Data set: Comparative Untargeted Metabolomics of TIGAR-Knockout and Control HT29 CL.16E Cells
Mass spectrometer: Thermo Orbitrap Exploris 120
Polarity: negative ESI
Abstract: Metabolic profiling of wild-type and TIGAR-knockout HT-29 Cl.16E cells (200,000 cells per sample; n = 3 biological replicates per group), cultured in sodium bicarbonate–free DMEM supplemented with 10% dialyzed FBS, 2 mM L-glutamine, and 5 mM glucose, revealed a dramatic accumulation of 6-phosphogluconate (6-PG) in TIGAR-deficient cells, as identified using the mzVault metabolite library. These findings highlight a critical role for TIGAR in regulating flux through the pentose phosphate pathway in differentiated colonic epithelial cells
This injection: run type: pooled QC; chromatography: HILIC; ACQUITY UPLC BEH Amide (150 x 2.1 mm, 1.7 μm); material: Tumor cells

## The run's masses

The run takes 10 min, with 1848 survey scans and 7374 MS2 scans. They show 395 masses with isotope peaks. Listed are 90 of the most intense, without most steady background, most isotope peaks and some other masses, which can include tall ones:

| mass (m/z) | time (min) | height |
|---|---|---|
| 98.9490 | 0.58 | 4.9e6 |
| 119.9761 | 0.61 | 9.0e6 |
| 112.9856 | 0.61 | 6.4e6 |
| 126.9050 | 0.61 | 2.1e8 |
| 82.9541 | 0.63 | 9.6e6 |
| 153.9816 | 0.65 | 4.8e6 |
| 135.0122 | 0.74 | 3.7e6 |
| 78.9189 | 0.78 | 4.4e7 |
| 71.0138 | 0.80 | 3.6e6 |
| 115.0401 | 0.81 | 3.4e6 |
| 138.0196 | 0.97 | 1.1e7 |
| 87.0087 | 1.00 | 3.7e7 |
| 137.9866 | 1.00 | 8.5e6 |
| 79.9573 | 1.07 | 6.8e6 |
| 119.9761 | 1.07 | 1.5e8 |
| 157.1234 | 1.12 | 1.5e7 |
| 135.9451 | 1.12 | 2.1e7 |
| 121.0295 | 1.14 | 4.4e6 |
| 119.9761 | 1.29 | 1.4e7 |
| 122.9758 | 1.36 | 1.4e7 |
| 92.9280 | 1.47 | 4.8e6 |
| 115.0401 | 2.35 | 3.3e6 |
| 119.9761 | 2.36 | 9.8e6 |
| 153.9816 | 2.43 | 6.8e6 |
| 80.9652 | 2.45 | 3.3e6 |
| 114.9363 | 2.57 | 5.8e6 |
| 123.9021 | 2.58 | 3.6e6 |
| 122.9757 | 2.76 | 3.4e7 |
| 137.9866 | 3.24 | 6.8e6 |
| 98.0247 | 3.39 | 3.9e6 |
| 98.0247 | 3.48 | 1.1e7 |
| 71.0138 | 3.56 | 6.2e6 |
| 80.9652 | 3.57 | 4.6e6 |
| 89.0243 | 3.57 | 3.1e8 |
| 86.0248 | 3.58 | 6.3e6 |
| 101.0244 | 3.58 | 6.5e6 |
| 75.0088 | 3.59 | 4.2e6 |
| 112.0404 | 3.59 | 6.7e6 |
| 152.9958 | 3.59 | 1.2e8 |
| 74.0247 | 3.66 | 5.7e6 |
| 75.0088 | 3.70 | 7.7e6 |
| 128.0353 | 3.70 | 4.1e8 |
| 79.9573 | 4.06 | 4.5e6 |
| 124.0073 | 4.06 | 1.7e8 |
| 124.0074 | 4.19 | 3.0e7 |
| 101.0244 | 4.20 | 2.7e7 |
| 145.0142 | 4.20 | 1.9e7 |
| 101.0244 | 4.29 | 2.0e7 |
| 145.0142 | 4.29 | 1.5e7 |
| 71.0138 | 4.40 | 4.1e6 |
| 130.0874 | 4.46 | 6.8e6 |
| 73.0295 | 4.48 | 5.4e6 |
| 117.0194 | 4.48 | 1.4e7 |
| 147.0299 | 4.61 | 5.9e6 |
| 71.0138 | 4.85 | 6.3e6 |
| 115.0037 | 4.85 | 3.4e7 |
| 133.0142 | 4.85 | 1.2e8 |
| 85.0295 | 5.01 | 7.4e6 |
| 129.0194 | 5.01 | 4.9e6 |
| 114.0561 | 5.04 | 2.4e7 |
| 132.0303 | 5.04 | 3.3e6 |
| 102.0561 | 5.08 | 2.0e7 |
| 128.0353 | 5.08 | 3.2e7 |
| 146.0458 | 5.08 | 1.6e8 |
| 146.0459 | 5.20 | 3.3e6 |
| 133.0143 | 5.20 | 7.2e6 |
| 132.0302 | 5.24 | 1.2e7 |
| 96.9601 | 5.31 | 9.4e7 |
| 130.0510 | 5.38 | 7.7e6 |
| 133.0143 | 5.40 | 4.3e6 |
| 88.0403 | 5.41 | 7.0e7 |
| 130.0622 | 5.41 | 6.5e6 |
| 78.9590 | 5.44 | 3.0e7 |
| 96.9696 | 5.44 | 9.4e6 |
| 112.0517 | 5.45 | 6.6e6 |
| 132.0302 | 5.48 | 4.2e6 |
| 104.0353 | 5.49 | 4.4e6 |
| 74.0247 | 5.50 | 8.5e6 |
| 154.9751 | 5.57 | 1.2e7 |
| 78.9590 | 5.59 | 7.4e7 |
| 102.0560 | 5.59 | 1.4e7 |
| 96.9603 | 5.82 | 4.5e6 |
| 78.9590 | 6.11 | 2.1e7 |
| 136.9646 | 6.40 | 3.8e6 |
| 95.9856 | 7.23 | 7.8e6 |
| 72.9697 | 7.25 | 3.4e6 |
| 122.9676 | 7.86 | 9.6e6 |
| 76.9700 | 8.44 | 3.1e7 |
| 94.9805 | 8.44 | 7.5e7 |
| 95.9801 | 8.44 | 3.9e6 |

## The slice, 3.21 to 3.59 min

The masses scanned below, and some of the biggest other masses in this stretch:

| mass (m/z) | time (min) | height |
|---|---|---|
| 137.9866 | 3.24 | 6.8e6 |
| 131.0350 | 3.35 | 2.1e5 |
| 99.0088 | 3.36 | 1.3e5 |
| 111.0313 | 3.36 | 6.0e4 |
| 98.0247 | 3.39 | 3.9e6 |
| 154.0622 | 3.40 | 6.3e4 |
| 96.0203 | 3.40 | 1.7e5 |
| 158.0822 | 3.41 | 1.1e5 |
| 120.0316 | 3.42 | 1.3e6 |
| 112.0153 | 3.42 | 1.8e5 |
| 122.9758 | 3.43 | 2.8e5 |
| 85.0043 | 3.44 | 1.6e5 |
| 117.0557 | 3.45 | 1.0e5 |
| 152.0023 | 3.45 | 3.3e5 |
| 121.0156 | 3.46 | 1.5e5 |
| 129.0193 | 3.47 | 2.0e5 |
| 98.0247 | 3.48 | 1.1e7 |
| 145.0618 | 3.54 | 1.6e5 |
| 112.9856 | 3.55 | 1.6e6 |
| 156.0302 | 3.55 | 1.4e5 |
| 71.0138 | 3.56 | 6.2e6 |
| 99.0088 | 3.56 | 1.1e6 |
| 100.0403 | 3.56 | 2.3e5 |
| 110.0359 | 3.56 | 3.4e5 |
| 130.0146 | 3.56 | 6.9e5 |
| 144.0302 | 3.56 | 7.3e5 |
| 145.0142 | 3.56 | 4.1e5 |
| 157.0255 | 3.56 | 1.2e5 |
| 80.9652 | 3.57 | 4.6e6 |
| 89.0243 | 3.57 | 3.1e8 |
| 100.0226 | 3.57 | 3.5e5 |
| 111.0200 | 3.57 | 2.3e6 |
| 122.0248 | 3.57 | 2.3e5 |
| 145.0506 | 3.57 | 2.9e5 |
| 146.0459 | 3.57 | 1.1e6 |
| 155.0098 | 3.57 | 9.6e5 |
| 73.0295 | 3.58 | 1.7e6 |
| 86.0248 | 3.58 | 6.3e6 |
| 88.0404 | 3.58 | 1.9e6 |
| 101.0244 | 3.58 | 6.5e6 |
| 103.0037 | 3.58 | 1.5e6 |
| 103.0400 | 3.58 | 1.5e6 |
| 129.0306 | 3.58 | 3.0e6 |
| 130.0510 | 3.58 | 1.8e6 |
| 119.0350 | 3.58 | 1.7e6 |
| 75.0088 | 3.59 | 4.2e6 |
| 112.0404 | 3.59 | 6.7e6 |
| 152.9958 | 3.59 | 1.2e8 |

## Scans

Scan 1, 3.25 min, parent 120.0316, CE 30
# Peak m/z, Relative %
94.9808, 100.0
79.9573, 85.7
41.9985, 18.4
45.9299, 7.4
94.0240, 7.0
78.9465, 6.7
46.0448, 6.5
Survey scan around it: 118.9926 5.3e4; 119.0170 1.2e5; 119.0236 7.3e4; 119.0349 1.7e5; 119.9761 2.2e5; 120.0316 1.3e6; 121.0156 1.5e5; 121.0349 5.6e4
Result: The ion is C4H2N5-. A better scan would help confirm this. Some main peaks are unassigned, so the spectrum may be mixed.

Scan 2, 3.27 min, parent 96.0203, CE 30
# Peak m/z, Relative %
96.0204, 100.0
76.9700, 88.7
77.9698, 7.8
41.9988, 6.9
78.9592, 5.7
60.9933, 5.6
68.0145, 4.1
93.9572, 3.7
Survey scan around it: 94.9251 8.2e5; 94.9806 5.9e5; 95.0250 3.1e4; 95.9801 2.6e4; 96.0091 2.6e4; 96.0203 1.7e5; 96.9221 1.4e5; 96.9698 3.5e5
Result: Likely inorganic or metal-containing ion.

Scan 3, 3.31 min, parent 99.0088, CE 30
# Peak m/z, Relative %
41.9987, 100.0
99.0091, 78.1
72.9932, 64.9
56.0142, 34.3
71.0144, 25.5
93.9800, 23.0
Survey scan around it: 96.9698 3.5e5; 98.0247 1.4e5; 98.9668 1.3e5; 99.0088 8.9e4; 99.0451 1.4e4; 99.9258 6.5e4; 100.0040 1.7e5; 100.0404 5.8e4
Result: C4H3O3-; most likely C4H4O3 as [M-H]-. No structure assigned. The spectrum may be mixed.

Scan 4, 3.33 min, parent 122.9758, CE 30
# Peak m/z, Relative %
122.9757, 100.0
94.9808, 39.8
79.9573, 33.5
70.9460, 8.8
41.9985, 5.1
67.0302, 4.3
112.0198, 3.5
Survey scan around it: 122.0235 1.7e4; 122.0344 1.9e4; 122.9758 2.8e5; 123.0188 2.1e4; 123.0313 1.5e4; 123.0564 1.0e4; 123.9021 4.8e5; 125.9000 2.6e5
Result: The ion is C2H3O4S-.
Peak assignments:
- 94.9808: CH3O3S-
- 122.9757: C2H3O4S- precursor

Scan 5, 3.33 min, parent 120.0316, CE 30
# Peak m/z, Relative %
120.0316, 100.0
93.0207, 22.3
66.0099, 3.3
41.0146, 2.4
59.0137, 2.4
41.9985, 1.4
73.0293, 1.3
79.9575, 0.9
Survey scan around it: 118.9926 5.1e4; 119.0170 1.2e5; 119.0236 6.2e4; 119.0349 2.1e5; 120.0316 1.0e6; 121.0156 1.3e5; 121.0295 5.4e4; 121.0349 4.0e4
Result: The ion is C4H2N5-.

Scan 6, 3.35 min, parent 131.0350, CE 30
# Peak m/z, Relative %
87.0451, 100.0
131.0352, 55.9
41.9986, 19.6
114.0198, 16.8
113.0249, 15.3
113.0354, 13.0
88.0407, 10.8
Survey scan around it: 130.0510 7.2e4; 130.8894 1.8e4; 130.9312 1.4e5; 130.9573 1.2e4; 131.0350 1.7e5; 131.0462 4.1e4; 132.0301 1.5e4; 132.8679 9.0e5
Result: The ion is C5H7O4-.
Peak assignments:
- 87.0451: C4H7O2-
- 113.0249: C5H5O3-
- 131.0352: C5H7O4- precursor

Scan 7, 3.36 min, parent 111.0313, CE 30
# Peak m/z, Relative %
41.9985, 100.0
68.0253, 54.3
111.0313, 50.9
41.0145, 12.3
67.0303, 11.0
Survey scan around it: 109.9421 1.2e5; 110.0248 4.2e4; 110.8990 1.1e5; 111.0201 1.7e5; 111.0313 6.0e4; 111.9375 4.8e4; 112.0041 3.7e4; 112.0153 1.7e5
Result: The ion is C3H3N4O-.
Peak assignments:
- 41.9985: CNO-
- 111.0313: C3H3N4O- precursor

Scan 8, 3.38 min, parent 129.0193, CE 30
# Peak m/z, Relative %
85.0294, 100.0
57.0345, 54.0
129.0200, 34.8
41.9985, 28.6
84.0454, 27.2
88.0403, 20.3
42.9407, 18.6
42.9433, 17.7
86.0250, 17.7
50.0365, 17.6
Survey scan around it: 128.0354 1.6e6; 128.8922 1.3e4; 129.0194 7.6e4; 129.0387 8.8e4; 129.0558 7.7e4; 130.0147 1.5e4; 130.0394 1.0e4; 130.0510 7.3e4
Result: C5H5O4-; most likely C5H6O4 as [M-H]-. No structure assigned.
Peak assignments:
- 57.0345: C3H5O-
- 85.0294: C4H5O2-
- 129.0200: C5H5O4- precursor
Possible structures for C5H6O4 [M-H]- (probability):
- 27% Acetylpyruvic acid, CC(=O)CC(=O)C(=O)O
- 14% Itaconic acid, C=C(CC(=O)O)C(=O)O
- 7% O=C1CCC(C(=O)O)O1
- 7% 2,5-dioxopentanoic acid, O=CCCC(=O)C(=O)O
- 45% not listed

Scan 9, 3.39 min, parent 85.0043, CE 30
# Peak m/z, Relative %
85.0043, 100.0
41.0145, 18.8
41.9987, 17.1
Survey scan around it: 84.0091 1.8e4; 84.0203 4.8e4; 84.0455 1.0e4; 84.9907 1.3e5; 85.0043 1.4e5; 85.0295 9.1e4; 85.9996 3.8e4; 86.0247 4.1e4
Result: Ion formula probably C2HN2O2-. The spectrum may be mixed.
Peak assignments:
- 41.9987: CNO-
- 85.0043: C2HN2O2- precursor

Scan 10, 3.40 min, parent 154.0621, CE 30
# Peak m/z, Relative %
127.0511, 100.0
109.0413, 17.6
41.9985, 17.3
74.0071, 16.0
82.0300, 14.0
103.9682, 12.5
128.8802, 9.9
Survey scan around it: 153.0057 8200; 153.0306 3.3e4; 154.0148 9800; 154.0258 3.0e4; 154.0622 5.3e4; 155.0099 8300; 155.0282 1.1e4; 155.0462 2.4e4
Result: The ion is C6H8N3O2-.
Peak assignments:
- 41.9985: CNO-
- 82.0300: C4H4NO-
- 109.0413: C5H5N2O-
- 127.0511: C5H7N2O2-

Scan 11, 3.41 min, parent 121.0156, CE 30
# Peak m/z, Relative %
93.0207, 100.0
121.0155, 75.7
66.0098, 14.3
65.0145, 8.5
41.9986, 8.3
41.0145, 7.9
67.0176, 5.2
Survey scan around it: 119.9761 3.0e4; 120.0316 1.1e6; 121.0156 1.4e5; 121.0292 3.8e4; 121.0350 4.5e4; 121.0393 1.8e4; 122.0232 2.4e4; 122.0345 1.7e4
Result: The ion is C4HN4O-.
Peak assignments:
- 65.0145: C3HN2-
- 121.0155: C4HN4O- precursor

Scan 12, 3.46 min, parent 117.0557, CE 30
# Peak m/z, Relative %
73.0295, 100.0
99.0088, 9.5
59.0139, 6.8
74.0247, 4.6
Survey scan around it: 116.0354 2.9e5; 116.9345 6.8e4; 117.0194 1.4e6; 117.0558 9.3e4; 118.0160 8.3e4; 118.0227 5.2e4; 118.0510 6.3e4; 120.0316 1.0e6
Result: Ion formula probably C5H9O3-. The call may need more than this one scan. The spectrum may be mixed.
Peak assignments:
- 59.0139: C2H3O2-
- 73.0295: C3H5O2-
Possible structures for C5H10O3 [M-H]- (probability):
- 38% 3-hydroxyisovaleric acid, CC(C)(O)CC(=O)O
- 8% 3-hydroxypentanoic acid, CCC(O)CC(=O)O
- 54% not listed

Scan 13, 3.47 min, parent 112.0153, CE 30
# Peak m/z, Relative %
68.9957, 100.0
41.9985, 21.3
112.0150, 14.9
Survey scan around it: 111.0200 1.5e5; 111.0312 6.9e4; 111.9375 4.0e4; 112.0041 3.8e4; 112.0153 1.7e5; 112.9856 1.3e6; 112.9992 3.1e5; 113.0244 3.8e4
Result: C3H2N3O2-; most likely C3H3N3O2 as [M-H]-. No structure assigned. Some main peaks are unassigned, so the spectrum may be mixed.

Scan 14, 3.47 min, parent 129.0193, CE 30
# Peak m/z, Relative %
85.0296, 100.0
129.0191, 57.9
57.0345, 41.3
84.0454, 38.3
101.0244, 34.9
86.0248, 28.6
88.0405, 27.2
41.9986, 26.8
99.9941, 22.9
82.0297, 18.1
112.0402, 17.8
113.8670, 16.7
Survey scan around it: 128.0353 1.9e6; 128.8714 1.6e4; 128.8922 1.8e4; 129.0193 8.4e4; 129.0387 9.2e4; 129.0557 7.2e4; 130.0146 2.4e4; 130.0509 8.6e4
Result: The ion is C5H5O4-. The spectrum may be mixed.

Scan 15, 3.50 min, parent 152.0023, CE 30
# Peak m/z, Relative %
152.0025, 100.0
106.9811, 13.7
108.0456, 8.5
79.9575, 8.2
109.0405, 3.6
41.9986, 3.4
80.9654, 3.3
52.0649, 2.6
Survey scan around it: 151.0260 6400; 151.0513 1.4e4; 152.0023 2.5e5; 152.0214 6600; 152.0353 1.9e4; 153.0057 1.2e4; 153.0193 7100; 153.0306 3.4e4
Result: C3H6NO4S-; most likely C3H7NO4S as [M-H]-. No structure assigned. Likely class: Organic sulfonic acids and derivatives.
Peak assignments:
- 41.9986: CNO-
- 80.9654: HO3S-
- 106.9811: C2H3O3S-
- 152.0025: C3H6NO4S- precursor
Possible structures for C3H7NO4S [M-H]- (probability):
- 19% 2-formamidoethanesulfonic acid, O=CNCCS(=O)(=O)O (in silico)
- 81% not listed

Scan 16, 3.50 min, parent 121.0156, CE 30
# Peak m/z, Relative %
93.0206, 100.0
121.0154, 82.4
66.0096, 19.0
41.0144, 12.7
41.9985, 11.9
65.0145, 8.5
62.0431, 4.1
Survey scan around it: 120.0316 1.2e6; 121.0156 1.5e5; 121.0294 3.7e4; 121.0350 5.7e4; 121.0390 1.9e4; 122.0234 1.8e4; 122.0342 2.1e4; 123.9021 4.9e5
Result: The ion is C4HN4O-.
Peak assignments:
- 65.0145: C3HN2-
- 121.0154: C4HN4O- precursor

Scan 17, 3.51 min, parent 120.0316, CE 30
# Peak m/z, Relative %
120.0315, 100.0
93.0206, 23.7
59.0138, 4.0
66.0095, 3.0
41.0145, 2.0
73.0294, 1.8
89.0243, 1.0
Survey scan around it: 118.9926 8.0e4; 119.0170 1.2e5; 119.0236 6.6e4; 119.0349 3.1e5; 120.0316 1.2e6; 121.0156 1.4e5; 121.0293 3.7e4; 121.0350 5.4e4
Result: The ion is C4H2N5-.

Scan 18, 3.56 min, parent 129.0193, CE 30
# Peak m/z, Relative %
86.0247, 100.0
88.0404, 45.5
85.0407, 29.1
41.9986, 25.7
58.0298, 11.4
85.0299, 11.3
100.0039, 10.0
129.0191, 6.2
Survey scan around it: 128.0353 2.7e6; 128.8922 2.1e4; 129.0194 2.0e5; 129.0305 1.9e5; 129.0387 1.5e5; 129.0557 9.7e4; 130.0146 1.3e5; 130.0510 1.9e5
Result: Ion formula probably C5H5O4-. Some main peaks are unassigned, so the spectrum may be mixed. The spectrum may be mixed.

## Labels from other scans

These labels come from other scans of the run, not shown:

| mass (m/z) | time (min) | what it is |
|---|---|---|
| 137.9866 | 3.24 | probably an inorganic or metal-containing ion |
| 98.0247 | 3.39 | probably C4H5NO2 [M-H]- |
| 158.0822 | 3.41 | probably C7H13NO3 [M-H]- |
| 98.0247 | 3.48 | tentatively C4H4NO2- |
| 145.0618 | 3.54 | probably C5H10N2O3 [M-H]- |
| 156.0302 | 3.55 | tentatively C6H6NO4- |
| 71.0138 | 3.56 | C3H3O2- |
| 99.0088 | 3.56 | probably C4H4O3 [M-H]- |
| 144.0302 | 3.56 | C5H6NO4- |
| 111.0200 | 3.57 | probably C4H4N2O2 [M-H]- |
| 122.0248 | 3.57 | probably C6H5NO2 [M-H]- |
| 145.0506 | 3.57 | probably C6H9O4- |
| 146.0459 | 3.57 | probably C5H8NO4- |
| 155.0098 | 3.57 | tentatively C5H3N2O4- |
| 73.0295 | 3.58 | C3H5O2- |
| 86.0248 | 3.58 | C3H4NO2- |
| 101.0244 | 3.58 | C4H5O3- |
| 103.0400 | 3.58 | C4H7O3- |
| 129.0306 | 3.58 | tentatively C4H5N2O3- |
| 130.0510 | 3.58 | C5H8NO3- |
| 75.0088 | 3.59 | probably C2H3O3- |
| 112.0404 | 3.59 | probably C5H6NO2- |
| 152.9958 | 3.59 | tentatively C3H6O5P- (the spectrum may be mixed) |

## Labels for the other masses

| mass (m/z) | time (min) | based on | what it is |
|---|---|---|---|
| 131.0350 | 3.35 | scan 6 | C5H7O4- |
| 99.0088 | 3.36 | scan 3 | probably C4H4O3 [M-H]- (the spectrum may be mixed) |
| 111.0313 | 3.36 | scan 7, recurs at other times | C3H3N4O- (perhaps background, or a peak's tail) |
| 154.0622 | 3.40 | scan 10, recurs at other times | C6H8N3O2- (perhaps background, or a peak's tail) |
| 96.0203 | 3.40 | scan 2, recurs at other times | probably an inorganic or metal-containing ion (perhaps background, or a peak's tail) |
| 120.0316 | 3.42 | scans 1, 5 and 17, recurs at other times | probably C4H2N5- (the spectrum may be mixed) (perhaps background, or a peak's tail) |
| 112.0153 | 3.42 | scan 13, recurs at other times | probably C3H3N3O2 [M-H]- (the spectrum may be mixed) (perhaps background, or a peak's tail) |
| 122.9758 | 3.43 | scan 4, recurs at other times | C2H3O4S- (perhaps background, or a peak's tail) |
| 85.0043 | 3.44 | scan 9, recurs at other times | tentatively C2HN2O2- (the spectrum may be mixed) (perhaps background, or a peak's tail) |
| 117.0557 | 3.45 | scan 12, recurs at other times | tentatively C5H9O3- (the spectrum may be mixed) (perhaps background, or a peak's tail) |
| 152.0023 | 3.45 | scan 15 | probably C3H7NO4S [M-H]- |
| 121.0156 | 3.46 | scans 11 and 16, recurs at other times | C4HN4O- (perhaps background, or a peak's tail) |
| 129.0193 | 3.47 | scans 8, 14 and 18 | probably C5H6O4 [M-H]- |
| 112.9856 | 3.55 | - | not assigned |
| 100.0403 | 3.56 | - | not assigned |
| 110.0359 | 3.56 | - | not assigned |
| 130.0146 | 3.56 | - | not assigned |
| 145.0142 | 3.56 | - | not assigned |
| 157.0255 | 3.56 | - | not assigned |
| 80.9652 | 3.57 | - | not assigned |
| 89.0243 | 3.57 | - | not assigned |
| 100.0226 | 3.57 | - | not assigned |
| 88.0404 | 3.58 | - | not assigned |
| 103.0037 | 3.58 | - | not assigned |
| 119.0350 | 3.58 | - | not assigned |